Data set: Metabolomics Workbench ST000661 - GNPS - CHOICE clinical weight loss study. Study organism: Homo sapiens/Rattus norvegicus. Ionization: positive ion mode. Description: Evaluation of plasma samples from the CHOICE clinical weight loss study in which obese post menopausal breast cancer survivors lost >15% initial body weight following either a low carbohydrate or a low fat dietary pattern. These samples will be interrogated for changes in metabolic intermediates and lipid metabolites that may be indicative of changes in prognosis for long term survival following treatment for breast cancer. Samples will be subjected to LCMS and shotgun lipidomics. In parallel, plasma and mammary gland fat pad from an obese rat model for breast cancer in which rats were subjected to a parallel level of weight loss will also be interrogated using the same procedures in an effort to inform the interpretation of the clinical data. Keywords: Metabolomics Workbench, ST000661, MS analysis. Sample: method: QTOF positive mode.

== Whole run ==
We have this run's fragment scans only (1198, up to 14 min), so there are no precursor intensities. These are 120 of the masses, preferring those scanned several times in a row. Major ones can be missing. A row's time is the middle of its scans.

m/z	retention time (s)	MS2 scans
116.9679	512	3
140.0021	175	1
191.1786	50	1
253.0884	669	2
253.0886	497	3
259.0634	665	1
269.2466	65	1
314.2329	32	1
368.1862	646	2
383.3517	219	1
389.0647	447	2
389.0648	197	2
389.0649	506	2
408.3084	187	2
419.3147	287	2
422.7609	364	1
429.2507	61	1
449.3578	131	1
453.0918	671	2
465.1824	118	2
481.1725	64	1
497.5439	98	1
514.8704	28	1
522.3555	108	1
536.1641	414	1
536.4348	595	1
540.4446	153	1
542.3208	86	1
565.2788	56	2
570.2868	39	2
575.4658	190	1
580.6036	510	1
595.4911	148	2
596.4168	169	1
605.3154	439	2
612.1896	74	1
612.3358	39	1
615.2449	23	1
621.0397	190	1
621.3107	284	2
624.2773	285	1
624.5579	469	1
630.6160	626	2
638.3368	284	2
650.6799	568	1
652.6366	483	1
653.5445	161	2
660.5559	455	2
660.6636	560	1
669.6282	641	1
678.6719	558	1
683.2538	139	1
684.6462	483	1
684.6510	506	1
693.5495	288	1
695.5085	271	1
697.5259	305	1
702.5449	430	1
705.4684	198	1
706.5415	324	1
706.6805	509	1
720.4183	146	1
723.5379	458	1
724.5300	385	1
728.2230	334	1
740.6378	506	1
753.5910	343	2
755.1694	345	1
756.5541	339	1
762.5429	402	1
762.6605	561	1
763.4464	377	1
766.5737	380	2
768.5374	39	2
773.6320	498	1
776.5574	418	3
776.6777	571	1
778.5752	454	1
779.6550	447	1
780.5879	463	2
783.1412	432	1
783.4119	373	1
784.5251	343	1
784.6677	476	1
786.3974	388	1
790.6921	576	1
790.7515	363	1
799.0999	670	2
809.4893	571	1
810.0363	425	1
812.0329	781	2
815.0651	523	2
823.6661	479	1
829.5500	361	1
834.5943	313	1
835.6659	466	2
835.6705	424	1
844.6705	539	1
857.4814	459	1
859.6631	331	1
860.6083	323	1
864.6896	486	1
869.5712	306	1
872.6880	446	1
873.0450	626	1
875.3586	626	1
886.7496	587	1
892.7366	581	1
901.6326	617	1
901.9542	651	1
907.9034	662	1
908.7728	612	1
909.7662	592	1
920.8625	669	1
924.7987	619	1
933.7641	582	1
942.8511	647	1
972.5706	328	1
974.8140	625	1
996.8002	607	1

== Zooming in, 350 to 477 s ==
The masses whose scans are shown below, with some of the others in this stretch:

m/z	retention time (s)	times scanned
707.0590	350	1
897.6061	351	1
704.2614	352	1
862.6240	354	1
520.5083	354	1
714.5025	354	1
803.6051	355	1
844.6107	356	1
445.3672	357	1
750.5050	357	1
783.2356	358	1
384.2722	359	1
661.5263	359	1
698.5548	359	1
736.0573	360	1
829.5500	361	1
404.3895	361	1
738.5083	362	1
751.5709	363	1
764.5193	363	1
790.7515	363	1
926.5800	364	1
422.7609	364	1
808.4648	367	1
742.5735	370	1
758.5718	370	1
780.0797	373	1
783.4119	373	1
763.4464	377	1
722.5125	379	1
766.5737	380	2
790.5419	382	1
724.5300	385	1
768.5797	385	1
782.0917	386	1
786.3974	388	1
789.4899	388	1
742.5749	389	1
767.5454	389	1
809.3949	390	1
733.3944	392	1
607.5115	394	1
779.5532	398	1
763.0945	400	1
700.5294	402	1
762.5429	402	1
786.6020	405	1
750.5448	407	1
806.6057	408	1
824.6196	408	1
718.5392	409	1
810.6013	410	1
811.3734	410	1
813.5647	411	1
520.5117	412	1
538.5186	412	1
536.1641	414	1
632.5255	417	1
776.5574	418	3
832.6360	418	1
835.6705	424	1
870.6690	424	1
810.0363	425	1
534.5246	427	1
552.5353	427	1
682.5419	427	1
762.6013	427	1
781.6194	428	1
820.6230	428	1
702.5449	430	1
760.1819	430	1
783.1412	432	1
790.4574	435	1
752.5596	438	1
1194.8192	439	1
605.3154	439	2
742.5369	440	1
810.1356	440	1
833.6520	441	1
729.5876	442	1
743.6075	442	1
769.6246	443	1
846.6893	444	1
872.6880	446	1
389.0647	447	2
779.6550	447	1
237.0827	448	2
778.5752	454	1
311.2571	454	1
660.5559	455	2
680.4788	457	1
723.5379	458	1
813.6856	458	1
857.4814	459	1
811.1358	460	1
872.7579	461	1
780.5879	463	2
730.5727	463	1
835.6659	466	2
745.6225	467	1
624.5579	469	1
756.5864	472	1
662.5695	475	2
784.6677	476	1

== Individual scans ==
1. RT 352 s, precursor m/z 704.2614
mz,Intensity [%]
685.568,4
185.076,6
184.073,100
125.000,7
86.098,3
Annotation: Formula candidates: C38H39N3NaO9+ 0.12.

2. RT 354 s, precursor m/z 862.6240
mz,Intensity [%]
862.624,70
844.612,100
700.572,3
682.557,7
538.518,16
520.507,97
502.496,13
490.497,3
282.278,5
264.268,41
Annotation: Tentatively the lipid Hex2Cer 34:1;O2 (C46H87NO13, [M+H]+). Confidence 0.67.
Fragment ions:
  264.268: C18H34N+
  282.278: C18H36NO+
  502.496: C34H64NO+
  520.507: C34H66NO2+
  538.518: C34H68NO3+
  844.612: C46H86NO12+
  862.624: C46H88NO13+ (precursor)

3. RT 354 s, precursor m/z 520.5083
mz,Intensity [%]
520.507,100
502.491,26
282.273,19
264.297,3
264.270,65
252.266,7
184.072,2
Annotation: Composition C34H66NO2+; not identified further. Confidence 0.98. Class: Sphingolipids. This scan alone may not settle the call.
Fragment ions:
  264.270: C18H34N+
  520.507: C34H66NO2+ (precursor)

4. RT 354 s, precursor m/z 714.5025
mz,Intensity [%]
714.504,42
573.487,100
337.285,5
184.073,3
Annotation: Level 3: PE 34:3 | C39H72NO8P | [M+H]+.
Fragment ions:
  573.487: C37H65O4+
  714.504: C39H73NO8P+ (precursor)

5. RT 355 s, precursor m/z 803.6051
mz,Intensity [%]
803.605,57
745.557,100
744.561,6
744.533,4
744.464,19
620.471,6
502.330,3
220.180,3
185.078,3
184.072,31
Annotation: Tentatively the lipid SM 42:7;O2 (C47H83N2O6P, [M+H]+). Another ion of the same compound would help confirm this. Confidence 0.59.
Fragment ions:
  744.533: C44H75NO6P+
  745.557: C45H78O6P+
  803.605: C47H84N2O6P+ (precursor)

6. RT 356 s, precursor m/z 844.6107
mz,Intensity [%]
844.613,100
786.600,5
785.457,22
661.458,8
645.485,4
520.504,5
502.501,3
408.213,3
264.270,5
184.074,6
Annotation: Composition C46H86NO12+; not identified further. This scan alone may not settle the call.

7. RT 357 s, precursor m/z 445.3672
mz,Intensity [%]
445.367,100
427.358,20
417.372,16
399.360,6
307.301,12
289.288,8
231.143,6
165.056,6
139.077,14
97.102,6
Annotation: Composition C29H49O3+; not identified further. This scan alone may not settle the call.

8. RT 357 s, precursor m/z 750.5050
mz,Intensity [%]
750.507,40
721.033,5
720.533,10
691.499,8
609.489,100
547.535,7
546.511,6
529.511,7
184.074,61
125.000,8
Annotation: Tentative composition C42H73NO8P+. Confidence 0.78. Class: Glycerophospholipids. This scan alone may not settle the call.
Fragment ions:
  125.000: C2H6O4P+
  184.074: C5H15NO4P+
  546.511: C32H68NO5+
  609.489: C40H65O4+
  750.507: C42H73NO8P+ (precursor)

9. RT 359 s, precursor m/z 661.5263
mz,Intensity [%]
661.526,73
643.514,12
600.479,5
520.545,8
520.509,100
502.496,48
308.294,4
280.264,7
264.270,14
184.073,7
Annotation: Composition C36H74N2O6P+; not identified further. Confidence 1.00. Class: Organic phosphoric acids and derivatives.
Fragment ions:
  184.073: C5H15NO4P+
  264.270: C18H34N+
  280.264: C18H34NO+
  520.509: C34H66NO2+
  520.545: C35H70NO+
  661.526: C36H74N2O6P+ (precursor)

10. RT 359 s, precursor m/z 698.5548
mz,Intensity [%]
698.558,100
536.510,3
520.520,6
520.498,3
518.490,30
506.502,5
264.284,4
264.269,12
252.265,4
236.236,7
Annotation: Level 3: HexCer 34:2;O2 | C40H75NO8 | [M+H]+.
Fragment ions:
  264.269: C18H34N+
  698.558: C40H76NO8+ (precursor)

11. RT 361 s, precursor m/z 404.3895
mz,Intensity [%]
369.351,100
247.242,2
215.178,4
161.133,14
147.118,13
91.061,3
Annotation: Composition C27H50NO+; not identified further. This scan alone may not settle the call. Confidence 0.93.
Fragment ions:
  147.118: C11H15+
  161.133: C12H17+
  369.351: C27H45+

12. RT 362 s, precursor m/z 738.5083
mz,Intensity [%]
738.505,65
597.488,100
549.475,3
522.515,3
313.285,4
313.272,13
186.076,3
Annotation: Lipid: PE 36:5 (C41H72NO8P, [M+H]+).
Fragment ions:
  597.488: C39H65O4+
  738.505: C41H73NO8P+ (precursor)

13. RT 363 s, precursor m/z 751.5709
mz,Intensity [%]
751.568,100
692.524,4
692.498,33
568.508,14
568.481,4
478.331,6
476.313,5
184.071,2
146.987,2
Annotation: Losses from the precursor: C3H9N to 692.498. Formula candidates: C41H81N2NaO6P+ 0.18. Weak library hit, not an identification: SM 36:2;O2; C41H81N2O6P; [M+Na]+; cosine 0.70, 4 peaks.

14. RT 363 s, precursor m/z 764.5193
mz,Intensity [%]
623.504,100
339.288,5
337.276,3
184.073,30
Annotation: Composition C43H75NO8P+; not identified further. Confidence 0.99. Class: Glycerophospholipids.
Fragment ions:
  184.073: C5H15NO4P+
  339.288: C21H39O3+
  623.504: C41H67O4+

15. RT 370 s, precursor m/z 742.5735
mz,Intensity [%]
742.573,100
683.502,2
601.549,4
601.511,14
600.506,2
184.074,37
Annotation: Tentative composition C42H81NO7P+. Confidence 0.88. Class: Glycerophospholipids.
Fragment ions:
  184.074: C5H15NO4P+
  683.502: C39H72O7P+
  742.573: C42H81NO7P+ (precursor)

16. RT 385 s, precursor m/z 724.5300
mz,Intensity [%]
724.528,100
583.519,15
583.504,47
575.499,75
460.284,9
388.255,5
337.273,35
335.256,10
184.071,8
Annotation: Tentative composition C41H75NO7P+. This scan alone may not settle the call. Confidence 0.80.
Fragment ions:
  337.273: C21H37O3+
  460.284: C23H43NO6P+
  583.519: C36H72O3P+
  724.528: C41H75NO7P+ (precursor)

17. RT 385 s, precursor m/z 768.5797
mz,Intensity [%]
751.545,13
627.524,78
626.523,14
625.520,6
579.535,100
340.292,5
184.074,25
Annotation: Composition C40H83NO10P+; not identified further. Confidence 0.99.
Fragment ions:
  184.074: C5H15NO4P+
  579.535: C37H71O4+
  751.545: C40H80O10P+

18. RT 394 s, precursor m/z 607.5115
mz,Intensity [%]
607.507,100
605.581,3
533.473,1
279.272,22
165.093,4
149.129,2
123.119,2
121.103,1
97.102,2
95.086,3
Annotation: Fragments with one fitting formula: 97.102 C7H13+, 95.086 C7H11+.

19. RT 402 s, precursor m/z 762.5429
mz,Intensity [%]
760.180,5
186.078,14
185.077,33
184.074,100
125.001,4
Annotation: Level 3: PC O-36:7 | C44H76NO7P | [M+H]+.
Fragment ions:
  184.074: C5H15NO4P+

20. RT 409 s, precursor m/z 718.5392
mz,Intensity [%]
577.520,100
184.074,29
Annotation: Composition C39H77NO8P+; not identified further. Confidence 1.00. Class: Glycerophospholipids.
Fragment ions:
  184.074: C5H15NO4P+
  577.520: C37H69O4+

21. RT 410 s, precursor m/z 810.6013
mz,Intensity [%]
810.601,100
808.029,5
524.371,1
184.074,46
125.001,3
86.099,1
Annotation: PC 38:4, C46H84NO8P, [M+H]+; phosphatidylcholine by its class-specific fragments. Only the total of carbons and double bonds is known.
Fragment ions:
  125.001: C2H6O4P+
  184.074: C5H15NO4P+
  810.601: C46H85NO8P+ (precursor)

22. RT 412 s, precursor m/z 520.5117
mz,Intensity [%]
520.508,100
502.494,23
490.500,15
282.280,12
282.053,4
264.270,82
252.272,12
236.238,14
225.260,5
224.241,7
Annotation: Composition C34H66NO2+; not identified further. Confidence 1.00. Class: Sphingolipids.
Fragment ions:
  236.238: C16H30N+
  264.270: C18H34N+
  282.280: C18H36NO+
  490.500: C33H64NO+
  520.508: C34H66NO2+ (precursor)

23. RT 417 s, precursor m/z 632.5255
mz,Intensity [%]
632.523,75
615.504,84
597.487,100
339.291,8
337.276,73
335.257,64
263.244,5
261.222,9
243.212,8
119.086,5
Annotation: Composition C39H70NO5+; not identified further. Confidence 1.00. Class: Glycerolipids.
Fragment ions:
  119.086: C9H11+
  243.212: C18H27+
  261.222: C18H29O+
  335.257: C21H35O3+
  337.276: C24H35N+•
  339.291: C21H39O3+
  597.487: C39H65O4+
  632.523: C39H70NO5+ (precursor)

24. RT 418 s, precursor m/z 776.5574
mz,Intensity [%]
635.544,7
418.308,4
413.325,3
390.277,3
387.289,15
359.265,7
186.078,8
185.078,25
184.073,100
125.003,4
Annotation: Tentative composition C45H79NO7P+. Confidence 0.64. Class: Glycerophospholipids.
Fragment ions:
  184.073: C5H15NO4P+
  387.289: C25H39O3+
  635.544: C43H71O3+

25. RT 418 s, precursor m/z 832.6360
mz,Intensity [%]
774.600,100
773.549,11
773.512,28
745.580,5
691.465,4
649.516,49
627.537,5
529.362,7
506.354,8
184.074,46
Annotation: Tentatively the lipid SM 42:4;O2 (C47H89N2O6P, [M+Na]+). The selected precursor is its M+1 isotope peak. Confidence 0.58.

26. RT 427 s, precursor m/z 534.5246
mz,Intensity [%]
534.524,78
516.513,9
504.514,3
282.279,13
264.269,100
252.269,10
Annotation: Composition C35H68NO2+; not identified further. Confidence 1.00. Class: Sphingolipids.
Fragment ions:
  252.269: C17H34N+
  264.269: C18H34N+
  282.279: C18H36NO+
  516.513: C35H66NO+
  534.524: C35H68NO2+ (precursor)

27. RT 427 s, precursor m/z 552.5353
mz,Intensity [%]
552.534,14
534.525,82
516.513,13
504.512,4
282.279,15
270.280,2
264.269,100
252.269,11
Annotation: [M+H]+ of Cer 18:1;O2/17:0, C35H69NO3 (rule-based lipid annotation). Double-bond positions are not determined.
Fragment ions:
  252.269: C17H34N+
  264.269: C18H34N+
  282.279: C18H36NO+
  516.513: C35H66NO+
  534.525: C35H68NO2+
  552.534: C35H70NO3+ (precursor)

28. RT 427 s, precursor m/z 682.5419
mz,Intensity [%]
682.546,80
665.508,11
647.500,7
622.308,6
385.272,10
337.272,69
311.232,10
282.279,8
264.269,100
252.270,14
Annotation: Formula only (level 4): ion C43H72NO5+; adduct uncertain.
Fragment ions:
  252.270: C17H34N+
  264.269: C18H34N+
  282.279: C18H36NO+
  682.546: C43H72NO5+ (precursor)

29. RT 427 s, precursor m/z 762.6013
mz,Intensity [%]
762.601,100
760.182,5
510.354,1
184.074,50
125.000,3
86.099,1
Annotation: Lipid: PC 34:0 (C42H84NO8P, [M+H]+).
Fragment ions:
  125.000: C2H6O4P+
  184.074: C5H15NO4P+
  762.601: C42H85NO8P+ (precursor)

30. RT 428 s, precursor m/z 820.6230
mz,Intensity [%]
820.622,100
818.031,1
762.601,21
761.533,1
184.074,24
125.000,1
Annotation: Level 3: PC O-40:6 | C48H86NO7P | [M+H]+.
Fragment ions:
  184.074: C5H15NO4P+
  820.622: C48H87NO7P+ (precursor)

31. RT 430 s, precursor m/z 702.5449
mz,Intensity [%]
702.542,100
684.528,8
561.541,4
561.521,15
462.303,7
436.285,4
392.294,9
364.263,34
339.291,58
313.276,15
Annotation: Likely formula C39H76NO7P ([M+H]+, ion C39H77NO7P+). Confidence 0.99.
Fragment ions:
  313.276: C22H35N+•
  339.291: C21H39O3+
  392.294: C20H43NO4P+
  436.285: C21H43NO6P+
  702.542: C39H77NO7P+ (precursor)

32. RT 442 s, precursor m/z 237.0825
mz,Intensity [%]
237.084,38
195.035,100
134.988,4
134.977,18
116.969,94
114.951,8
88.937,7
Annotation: Likely inorganic or metal-containing ion. Confidence 0.93.

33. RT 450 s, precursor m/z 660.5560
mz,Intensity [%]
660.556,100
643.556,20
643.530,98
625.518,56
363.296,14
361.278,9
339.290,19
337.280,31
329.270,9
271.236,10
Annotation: Composition C41H74NO5+; not identified further. Confidence 1.00.
Fragment ions:
  329.270: C19H37O4+
  339.290: C21H39O3+
  625.518: C41H69O4+
  643.530: C41H71O5+
  643.556: C41H73NO4+•
  660.556: C41H74NO5+ (precursor)

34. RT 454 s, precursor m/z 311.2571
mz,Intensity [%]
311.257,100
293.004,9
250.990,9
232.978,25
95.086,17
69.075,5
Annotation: Tentative composition C19H35O3+. Possibly formed in the source.

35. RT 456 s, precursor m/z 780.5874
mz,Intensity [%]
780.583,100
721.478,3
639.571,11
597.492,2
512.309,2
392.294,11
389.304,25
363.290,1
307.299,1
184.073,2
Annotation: Precursor ion composition C45H83NO7P+; no structure assigned.
Fragment ions:
  184.073: C5H15NO4P+
  307.299: C21H39O+
  363.290: C23H39O3+
  389.304: C25H41O3+
  639.571: C43H75O3+
  780.583: C45H83NO7P+ (precursor)

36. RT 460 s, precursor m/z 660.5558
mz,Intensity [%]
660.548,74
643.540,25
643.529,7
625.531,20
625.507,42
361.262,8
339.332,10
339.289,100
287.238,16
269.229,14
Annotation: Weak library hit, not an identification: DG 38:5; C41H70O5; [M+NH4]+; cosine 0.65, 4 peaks.

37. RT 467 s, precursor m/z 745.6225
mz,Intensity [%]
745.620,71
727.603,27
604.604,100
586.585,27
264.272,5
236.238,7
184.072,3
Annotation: Likely formula C42H85N2O6P ([M+H]+, ion C42H86N2O6P+). Confidence 0.99. Class: Organic phosphoric acids and derivatives.
Fragment ions:
  236.238: C16H30N+
  604.604: C40H78NO2+
  745.620: C42H86N2O6P+ (precursor)

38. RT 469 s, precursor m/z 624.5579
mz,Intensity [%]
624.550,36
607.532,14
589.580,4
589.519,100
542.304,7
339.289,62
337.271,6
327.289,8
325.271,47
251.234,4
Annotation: Likely formula C38H70O5 ([M+NH4]+, ion C38H74NO5+). Confidence 1.00. Class: Glycerolipids.
Fragment ions:
  327.289: C20H39O3+
  339.289: C21H39O3+
  589.519: C38H69O4+
  607.532: C38H71O5+
  624.550: C38H74NO5+ (precursor)

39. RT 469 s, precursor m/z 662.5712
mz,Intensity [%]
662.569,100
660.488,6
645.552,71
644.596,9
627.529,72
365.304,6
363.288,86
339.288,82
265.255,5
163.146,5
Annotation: Composition C41H76NO5+; not identified further. This scan alone may not settle the call.

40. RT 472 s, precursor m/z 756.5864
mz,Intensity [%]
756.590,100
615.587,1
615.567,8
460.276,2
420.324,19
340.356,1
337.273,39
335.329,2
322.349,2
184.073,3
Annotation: Composition C43H83NO7P+; not identified further. Confidence 1.00. Class: Glycerophospholipids.
Fragment ions:
  184.073: C5H15NO4P+
  322.349: C22H44N+
  337.273: C21H37O3+
  420.324: C22H47NO4P+
  756.590: C43H83NO7P+ (precursor)

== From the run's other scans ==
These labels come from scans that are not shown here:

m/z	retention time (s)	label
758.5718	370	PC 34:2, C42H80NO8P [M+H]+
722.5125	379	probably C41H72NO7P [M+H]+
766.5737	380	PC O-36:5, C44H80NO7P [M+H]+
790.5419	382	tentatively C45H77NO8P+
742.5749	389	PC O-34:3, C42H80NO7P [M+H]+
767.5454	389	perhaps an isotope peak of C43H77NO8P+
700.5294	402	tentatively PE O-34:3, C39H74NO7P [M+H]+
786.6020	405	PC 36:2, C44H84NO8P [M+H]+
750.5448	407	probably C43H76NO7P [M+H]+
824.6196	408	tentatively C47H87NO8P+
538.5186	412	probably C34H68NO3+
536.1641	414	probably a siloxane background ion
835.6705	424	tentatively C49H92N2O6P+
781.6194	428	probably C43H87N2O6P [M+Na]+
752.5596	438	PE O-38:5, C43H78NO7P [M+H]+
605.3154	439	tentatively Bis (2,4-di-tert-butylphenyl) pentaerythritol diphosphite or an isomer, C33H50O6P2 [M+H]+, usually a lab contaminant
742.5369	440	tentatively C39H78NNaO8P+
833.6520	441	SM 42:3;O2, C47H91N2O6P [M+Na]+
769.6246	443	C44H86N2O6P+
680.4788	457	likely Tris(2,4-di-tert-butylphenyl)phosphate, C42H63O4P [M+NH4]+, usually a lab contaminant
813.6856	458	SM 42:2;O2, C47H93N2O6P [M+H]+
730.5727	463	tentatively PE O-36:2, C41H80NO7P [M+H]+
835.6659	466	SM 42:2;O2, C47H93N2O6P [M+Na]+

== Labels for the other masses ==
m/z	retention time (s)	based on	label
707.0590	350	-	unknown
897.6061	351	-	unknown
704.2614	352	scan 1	unknown
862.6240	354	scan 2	tentatively Hex2Cer 34:1;O2, C46H87NO13 [M+H]+
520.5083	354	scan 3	probably C34H66NO2+
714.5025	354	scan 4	PE 34:3, C39H72NO8P [M+H]+
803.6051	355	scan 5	tentatively SM 42:7;O2, C47H83N2O6P [M+H]+
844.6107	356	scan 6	probably C46H86NO12+
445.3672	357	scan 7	probably C29H49O3+
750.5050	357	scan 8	tentatively C42H73NO8P+
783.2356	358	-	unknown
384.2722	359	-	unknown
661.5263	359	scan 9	C36H74N2O6P+
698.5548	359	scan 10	HexCer 34:2;O2, C40H75NO8 [M+H]+
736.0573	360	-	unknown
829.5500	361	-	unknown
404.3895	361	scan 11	probably C27H50NO+
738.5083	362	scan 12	PE 36:5, C41H72NO8P [M+H]+
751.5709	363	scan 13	unknown
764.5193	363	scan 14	C43H75NO8P+
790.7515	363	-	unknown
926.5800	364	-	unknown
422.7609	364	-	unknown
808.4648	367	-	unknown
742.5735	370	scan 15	tentatively C42H81NO7P+
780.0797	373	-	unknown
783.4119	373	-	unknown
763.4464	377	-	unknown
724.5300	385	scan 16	tentatively C41H75NO7P+
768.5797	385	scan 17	C40H83NO10P+
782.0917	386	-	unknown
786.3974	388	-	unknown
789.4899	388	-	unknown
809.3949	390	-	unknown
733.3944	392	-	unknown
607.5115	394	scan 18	unknown
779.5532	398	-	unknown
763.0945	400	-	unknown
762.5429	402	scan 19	PC O-36:7, C44H76NO7P [M+H]+
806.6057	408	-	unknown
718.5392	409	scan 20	C39H77NO8P+
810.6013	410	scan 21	PC 38:4, C46H84NO8P [M+H]+
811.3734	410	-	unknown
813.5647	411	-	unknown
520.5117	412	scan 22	C34H66NO2+
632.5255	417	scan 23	C39H70NO5+
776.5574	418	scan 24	tentatively C45H79NO7P+
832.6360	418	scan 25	perhaps an isotope peak of C47H89N2NaO6P+
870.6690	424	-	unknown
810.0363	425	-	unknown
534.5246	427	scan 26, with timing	probably [M+H-H2O]+ of the molecule that gives 552.5353 (Cer 18:1;O2/17:0)
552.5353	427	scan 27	Cer 18:1;O2/17:0, C35H69NO3 [M+H]+
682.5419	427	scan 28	C43H72NO5+
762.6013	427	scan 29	PC 34:0, C42H84NO8P [M+H]+
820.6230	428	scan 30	PC O-40:6, C48H86NO7P [M+H]+
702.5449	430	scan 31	probably C39H76NO7P [M+H]+
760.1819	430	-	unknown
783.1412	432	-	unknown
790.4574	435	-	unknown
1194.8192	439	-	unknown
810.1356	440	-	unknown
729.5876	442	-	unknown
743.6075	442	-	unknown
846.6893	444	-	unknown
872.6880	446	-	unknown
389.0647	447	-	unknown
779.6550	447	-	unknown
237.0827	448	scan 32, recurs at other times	probably an inorganic or metal-containing ion (perhaps background, or a peak's tail)
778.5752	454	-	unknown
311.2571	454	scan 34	tentatively C19H35O3+
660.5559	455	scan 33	C41H74NO5+
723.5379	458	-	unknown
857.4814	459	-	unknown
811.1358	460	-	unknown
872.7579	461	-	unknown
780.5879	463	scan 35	C45H83NO7P+
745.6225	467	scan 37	probably C42H85N2O6P [M+H]+
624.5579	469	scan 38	probably C38H70O5 [M+NH4]+
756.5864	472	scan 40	C43H83NO7P+
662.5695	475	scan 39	probably C41H76NO5+
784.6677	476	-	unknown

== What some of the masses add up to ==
- At 427 s, 2 masses probably come from one molecule, Cer 18:1;O2/17:0 (C35H69NO3): 552.5353 [M+H]+ and 534.5246 [M+H-H2O]+.